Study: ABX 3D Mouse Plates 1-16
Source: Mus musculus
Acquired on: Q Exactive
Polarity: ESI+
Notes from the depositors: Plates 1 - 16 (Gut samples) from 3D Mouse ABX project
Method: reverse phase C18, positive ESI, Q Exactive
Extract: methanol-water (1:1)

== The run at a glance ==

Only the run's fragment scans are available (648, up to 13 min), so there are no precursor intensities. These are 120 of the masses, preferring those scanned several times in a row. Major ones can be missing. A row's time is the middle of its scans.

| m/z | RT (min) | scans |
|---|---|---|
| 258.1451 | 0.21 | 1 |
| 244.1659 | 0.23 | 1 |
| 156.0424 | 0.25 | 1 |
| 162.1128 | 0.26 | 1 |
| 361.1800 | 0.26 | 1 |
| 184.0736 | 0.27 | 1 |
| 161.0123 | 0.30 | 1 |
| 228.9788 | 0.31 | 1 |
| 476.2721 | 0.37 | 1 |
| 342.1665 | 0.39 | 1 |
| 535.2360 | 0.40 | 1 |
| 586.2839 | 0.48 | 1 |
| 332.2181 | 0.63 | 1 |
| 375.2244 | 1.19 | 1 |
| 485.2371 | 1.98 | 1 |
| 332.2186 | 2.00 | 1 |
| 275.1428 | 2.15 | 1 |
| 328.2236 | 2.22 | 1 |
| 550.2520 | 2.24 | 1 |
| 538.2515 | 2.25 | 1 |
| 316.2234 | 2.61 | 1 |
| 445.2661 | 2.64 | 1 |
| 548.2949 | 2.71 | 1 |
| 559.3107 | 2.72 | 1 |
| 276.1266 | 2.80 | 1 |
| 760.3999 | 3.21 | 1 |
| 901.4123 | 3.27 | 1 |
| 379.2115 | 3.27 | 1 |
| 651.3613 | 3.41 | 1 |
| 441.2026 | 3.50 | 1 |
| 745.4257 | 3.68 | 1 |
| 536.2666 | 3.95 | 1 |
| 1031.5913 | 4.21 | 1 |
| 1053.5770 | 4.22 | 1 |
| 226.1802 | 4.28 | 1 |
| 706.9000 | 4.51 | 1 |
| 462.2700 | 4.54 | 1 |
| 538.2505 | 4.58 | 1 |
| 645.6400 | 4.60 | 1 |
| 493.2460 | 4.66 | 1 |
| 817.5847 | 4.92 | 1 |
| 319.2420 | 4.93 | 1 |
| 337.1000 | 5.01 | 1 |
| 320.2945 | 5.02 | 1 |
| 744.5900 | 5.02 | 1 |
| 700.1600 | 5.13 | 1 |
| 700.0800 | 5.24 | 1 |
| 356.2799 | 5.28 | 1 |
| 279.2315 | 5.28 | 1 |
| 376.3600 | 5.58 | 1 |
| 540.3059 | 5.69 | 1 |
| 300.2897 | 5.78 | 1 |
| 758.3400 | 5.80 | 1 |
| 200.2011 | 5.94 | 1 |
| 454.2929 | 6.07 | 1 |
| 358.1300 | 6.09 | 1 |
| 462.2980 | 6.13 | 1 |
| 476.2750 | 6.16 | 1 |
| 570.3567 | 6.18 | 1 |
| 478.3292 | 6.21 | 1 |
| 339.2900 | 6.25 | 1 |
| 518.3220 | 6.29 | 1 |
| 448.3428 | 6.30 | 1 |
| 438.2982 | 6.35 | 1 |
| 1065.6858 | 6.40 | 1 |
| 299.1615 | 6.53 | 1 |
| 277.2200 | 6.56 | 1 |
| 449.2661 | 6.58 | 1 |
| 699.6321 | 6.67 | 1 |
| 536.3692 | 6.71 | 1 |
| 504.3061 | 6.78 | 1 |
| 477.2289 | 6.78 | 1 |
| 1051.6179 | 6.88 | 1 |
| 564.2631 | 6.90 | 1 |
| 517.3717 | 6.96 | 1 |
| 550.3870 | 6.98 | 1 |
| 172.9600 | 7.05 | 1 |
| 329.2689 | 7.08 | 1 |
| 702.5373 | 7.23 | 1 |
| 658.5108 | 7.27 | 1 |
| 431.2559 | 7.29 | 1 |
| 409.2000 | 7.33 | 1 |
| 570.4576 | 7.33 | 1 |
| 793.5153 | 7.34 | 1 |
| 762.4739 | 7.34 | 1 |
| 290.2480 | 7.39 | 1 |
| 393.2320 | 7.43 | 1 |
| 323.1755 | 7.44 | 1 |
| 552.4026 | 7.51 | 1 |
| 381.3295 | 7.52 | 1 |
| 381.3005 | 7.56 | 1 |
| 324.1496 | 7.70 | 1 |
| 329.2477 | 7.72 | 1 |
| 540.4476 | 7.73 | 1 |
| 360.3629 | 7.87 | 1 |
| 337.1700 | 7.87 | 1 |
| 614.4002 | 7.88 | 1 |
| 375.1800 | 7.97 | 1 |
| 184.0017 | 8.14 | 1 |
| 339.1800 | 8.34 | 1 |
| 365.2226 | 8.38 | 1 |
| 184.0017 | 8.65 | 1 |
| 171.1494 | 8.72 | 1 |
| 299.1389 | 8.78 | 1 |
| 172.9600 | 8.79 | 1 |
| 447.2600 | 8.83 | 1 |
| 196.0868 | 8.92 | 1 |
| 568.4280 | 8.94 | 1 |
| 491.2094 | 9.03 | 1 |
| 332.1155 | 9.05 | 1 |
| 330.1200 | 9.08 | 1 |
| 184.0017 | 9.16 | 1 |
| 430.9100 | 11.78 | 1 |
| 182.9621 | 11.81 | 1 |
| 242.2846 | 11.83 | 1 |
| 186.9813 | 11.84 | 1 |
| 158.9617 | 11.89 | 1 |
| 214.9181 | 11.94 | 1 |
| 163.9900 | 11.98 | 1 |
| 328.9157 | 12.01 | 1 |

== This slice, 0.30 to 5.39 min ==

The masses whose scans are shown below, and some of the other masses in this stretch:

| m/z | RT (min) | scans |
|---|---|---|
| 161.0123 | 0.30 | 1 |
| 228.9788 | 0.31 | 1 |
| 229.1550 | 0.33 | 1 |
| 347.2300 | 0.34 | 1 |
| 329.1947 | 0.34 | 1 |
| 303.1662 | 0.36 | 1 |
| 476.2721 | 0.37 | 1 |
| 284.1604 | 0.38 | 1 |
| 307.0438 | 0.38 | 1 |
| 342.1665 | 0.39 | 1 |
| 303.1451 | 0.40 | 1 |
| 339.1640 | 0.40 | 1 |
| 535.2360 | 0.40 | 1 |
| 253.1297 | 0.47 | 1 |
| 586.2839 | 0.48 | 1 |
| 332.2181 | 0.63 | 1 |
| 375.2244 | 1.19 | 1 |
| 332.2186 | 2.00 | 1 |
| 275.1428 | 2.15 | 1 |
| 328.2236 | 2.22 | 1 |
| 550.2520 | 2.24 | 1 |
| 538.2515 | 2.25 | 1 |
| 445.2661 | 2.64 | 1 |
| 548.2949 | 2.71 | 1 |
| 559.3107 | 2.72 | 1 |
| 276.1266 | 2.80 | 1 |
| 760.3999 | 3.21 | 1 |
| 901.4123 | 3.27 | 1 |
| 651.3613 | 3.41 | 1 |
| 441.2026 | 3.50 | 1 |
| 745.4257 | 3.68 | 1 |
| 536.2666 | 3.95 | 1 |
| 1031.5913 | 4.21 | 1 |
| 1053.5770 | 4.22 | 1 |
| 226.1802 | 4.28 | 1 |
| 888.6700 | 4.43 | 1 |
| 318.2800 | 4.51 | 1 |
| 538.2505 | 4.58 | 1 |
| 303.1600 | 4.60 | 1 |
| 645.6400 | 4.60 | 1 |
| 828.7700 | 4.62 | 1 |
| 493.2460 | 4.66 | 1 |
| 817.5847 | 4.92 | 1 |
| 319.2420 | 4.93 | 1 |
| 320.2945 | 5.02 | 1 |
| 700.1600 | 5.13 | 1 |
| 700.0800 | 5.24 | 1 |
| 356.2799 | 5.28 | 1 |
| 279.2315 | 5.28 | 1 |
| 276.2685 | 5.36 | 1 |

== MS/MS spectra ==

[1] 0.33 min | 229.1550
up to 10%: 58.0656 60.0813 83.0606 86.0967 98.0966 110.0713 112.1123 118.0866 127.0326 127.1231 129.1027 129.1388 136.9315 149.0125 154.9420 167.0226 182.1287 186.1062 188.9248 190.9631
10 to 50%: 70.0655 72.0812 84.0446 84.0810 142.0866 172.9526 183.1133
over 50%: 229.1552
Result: Mass differences fit C2H6O to 183.1133. Best ion formula, uncertain: C11H21N2O3+.

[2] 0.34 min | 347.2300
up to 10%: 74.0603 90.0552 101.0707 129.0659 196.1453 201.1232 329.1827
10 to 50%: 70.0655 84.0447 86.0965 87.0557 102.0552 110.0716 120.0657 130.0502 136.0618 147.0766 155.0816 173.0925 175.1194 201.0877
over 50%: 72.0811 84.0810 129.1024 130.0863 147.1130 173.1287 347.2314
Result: C15H31N4O5+; most likely C15H30N4O5 as [M+H]+. No structure assigned. Class: Polypeptides.
Structure candidates for C15H30N4O5 [M+H]+, most likely first:
  13% isoleucylseryllysine, CCC(C)C(N)C(=O)NC(CO)C(=O)NC(CCCCN)C(=O)O
  9% Leu-Ser-Lys, CC(C)CC(N)C(=O)NC(CO)C(=O)NC(CCCCN)C(=O)O
  6% serylisoleucyllysine, CCC(C)C(NC(=O)C(N)CO)C(=O)NC(CCCCN)C(=O)O
  5% serylleucyllysine, CC(C)CC(NC(=O)C(N)CO)C(=O)NC(CCCCN)C(=O)O
  67% none of these

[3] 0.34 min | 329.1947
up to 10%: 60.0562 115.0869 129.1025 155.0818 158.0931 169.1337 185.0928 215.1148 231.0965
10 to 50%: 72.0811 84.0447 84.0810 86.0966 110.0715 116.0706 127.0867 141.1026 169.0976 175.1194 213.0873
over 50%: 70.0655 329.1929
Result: C13H25N6O4+; most likely C13H24N6O4 as [M+H]+. No structure assigned. Class: Polypeptides.
Structure candidates for C13H24N6O4 [M+H]+, most likely first:
  23% H-Gly-Pro-Arg-OH, NCC(=O)N1CCCC1C(=O)NC(CCCN=C(N)N)C(=O)O
  77% none of these

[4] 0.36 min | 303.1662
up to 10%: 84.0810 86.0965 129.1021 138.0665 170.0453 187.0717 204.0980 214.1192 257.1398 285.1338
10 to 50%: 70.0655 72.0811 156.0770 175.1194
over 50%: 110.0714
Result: C12H23N4O5+; most likely C12H22N4O5 as [M+H]+. No structure assigned.
Structure candidates for C12H22N4O5 [M+H]+, most likely first:
  23% Val-Ala-Asn, CC(NC(=O)C(N)C(C)C)C(=O)NC(CC(N)=O)C(=O)O
  77% none of these

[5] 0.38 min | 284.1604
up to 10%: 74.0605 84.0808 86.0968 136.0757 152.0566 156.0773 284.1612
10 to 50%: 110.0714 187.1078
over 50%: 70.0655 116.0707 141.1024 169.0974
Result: [M+H]+ of C13H21N3O4; a weak lead is Pro-Ala-Pro, CC(NC(=O)C1CCCN1)C(=O)N1CCCC1C(=O)O or something close to it. Class: Polypeptides.

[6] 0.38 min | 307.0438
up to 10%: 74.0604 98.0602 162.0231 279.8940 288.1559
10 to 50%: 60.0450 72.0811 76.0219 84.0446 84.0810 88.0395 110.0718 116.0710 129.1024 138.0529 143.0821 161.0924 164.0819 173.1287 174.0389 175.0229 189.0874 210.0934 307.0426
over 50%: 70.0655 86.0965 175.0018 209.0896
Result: Mass differences fit C5H8O4 to 175.0018. Best ion formula, uncertain: C10H12KN4O5+. Another ion of the same compound would help confirm this.

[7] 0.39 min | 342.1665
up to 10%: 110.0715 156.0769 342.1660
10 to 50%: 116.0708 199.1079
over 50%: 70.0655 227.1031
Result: Likely Pro-Glu-Pro, O=C(O)CCC(NC(=O)C1CCCN1)C(=O)N1CCCC1C(=O)O or a close isomer (C15H23N3O6, [M+H]+). Class: Polypeptides.

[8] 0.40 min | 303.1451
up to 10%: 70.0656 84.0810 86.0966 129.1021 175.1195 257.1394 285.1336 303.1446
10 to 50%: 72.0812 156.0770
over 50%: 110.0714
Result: [M+H]+ of C15H18N4O3; a weak lead is Histidinyl-Phenylalanine, NC(Cc1cnc[nH]1)C(=O)NC(Cc1ccccc1)C(=O)O or something close to it. Class: Carboxylic acids and derivatives.
Structure candidates for C15H18N4O3 [M+H]+, most likely first:
  34% Histidinyl-Phenylalanine, NC(Cc1cnc[nH]1)C(=O)NC(Cc1ccccc1)C(=O)O
  5% Phe-his, NC(Cc1ccccc1)C(=O)NC(Cc1cnc[nH]1)C(=O)O
  61% none of these

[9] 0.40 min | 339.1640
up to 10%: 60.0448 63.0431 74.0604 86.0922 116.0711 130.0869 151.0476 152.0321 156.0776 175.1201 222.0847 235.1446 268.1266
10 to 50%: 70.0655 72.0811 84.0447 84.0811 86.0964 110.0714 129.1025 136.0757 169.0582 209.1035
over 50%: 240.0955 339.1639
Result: C13H24N4NaO5+; most likely C13H24N4O5 as [M+Na]+. No structure assigned. This scan alone may not settle the call.

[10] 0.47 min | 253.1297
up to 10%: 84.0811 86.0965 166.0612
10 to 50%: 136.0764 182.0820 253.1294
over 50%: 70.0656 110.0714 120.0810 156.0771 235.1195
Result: Mass differences fit H2O to 235.1195. Likely Pro-His, O=C(O)C(Cc1cnc[nH]1)NC(=O)C1CCCN1 or a close isomer (C11H16N4O3, [M+H]+). Class: Carboxylic acids and derivatives.

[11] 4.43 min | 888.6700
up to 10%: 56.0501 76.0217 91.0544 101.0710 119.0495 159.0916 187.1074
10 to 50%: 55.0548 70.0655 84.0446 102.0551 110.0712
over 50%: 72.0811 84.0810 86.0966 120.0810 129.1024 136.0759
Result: Fragments with one fitting formula: 136.0759 C8H10NO+, 129.1024 C6H13N2O+, 86.0966 C5H12N+, 84.0810 C5H10N+, 72.0811 C4H10N+.

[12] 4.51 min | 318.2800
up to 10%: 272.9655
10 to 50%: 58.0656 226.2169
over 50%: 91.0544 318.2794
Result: C21H36NO+; most likely C21H36NO as [M]+. No structure assigned. Class: Benzene and substituted derivatives.
Structure candidates for C21H36NO [M]+, most likely first:
  23% CC(=O)CCCCCCCCCC[N+](C)(C)Cc1ccccc1 (in silico)
  77% none of these

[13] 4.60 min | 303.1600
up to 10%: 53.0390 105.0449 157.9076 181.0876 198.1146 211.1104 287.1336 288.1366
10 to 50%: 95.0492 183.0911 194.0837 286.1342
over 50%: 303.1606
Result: Mass differences fit NH3 to 286.1342. Fragments with one fitting formula: 105.0449 C6H5N2+, 95.0492 C6H7O+, 53.0390 C4H5+.

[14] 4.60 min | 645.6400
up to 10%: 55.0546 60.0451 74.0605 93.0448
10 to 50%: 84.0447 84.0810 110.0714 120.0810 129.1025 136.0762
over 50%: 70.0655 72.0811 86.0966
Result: Fragments with one fitting formula: 120.0810 C8H10N+, 110.0714 C5H8N3+, 86.0966 C5H12N+, 72.0811 C4H10N+, 70.0655 C4H8N+. Candidate ion formulas, none certain: C41H81N4O+, score 0.31.

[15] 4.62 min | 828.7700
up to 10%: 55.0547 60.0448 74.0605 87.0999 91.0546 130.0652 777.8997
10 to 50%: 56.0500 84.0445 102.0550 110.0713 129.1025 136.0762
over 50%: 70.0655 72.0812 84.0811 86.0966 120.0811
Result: Fragments with one fitting formula: 120.0811 C8H10N+, 86.0966 C5H12N+, 84.0811 C5H10N+, 72.0812 C4H10N+, 70.0655 C4H8N+.

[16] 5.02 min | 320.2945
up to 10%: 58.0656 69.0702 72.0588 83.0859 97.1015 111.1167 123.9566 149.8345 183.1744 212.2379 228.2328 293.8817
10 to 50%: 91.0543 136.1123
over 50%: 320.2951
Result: Ion formula C21H38NO+; adduct and structure open. Class: Benzene and substituted derivatives.

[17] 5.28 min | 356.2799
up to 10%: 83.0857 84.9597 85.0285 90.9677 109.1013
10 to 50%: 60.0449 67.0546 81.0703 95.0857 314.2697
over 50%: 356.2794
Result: Ion formula C20H38NO4+; adduct and structure open.

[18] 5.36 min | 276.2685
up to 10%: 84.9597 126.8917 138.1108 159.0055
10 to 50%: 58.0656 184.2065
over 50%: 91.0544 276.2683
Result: Ion formula C19H34N+; adduct and structure open. Class: Benzene and substituted derivatives.

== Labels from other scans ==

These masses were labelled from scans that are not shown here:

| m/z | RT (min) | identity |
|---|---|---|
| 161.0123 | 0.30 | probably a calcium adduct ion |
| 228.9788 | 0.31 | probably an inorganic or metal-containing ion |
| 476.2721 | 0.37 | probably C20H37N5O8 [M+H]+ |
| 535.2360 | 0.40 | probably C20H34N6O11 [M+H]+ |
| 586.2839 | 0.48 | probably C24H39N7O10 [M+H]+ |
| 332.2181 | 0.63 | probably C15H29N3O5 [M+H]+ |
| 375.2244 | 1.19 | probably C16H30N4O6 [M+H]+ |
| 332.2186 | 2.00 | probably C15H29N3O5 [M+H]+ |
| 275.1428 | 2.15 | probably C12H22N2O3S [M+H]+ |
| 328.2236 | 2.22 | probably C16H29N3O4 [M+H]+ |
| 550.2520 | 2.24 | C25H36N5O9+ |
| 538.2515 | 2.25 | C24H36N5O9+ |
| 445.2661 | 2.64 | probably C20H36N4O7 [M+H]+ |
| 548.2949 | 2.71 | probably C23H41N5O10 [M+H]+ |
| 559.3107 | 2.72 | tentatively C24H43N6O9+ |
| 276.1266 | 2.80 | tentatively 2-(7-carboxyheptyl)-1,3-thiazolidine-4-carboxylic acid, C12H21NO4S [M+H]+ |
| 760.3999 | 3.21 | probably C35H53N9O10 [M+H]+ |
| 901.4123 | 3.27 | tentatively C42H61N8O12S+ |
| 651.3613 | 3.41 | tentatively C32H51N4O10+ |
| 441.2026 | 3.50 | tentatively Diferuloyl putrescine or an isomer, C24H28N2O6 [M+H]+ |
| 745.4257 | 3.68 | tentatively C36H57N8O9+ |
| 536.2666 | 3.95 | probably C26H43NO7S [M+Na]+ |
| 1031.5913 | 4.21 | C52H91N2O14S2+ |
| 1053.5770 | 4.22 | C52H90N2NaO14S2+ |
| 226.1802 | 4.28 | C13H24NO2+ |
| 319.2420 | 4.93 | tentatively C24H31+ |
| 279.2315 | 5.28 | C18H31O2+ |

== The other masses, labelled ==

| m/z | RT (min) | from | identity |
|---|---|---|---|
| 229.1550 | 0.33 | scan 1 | tentatively C11H21N2O3+ |
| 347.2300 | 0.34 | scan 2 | probably C15H30N4O5 [M+H]+ |
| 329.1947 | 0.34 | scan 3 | probably C13H24N6O4 [M+H]+ |
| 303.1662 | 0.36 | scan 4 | probably C12H22N4O5 [M+H]+ |
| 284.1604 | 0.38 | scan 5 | tentatively Pro-Ala-Pro or an isomer, C13H21N3O4 [M+H]+ |
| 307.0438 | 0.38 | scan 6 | tentatively C10H12KN4O5+ |
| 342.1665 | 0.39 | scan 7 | likely Pro-Glu-Pro or an isomer, C15H23N3O6 [M+H]+ |
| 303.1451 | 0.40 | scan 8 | tentatively Histidinyl-Phenylalanine or an isomer, C15H18N4O3 [M+H]+ |
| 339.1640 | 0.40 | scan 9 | probably C13H24N4O5 [M+Na]+ |
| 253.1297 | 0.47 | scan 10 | likely Pro-His or an isomer, C11H16N4O3 [M+H]+ |
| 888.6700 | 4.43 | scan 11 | unlabelled |
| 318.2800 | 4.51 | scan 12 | probably C21H36NO [M]+ |
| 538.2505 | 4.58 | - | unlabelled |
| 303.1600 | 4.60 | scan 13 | unlabelled |
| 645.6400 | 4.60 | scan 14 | unlabelled |
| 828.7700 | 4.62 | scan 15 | unlabelled |
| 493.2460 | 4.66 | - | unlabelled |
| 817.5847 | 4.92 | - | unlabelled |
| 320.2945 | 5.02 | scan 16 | C21H38NO+ |
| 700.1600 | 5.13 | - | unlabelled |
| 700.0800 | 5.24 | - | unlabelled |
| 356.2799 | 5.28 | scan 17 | C20H38NO4+ |
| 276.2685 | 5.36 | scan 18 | C19H34N+ |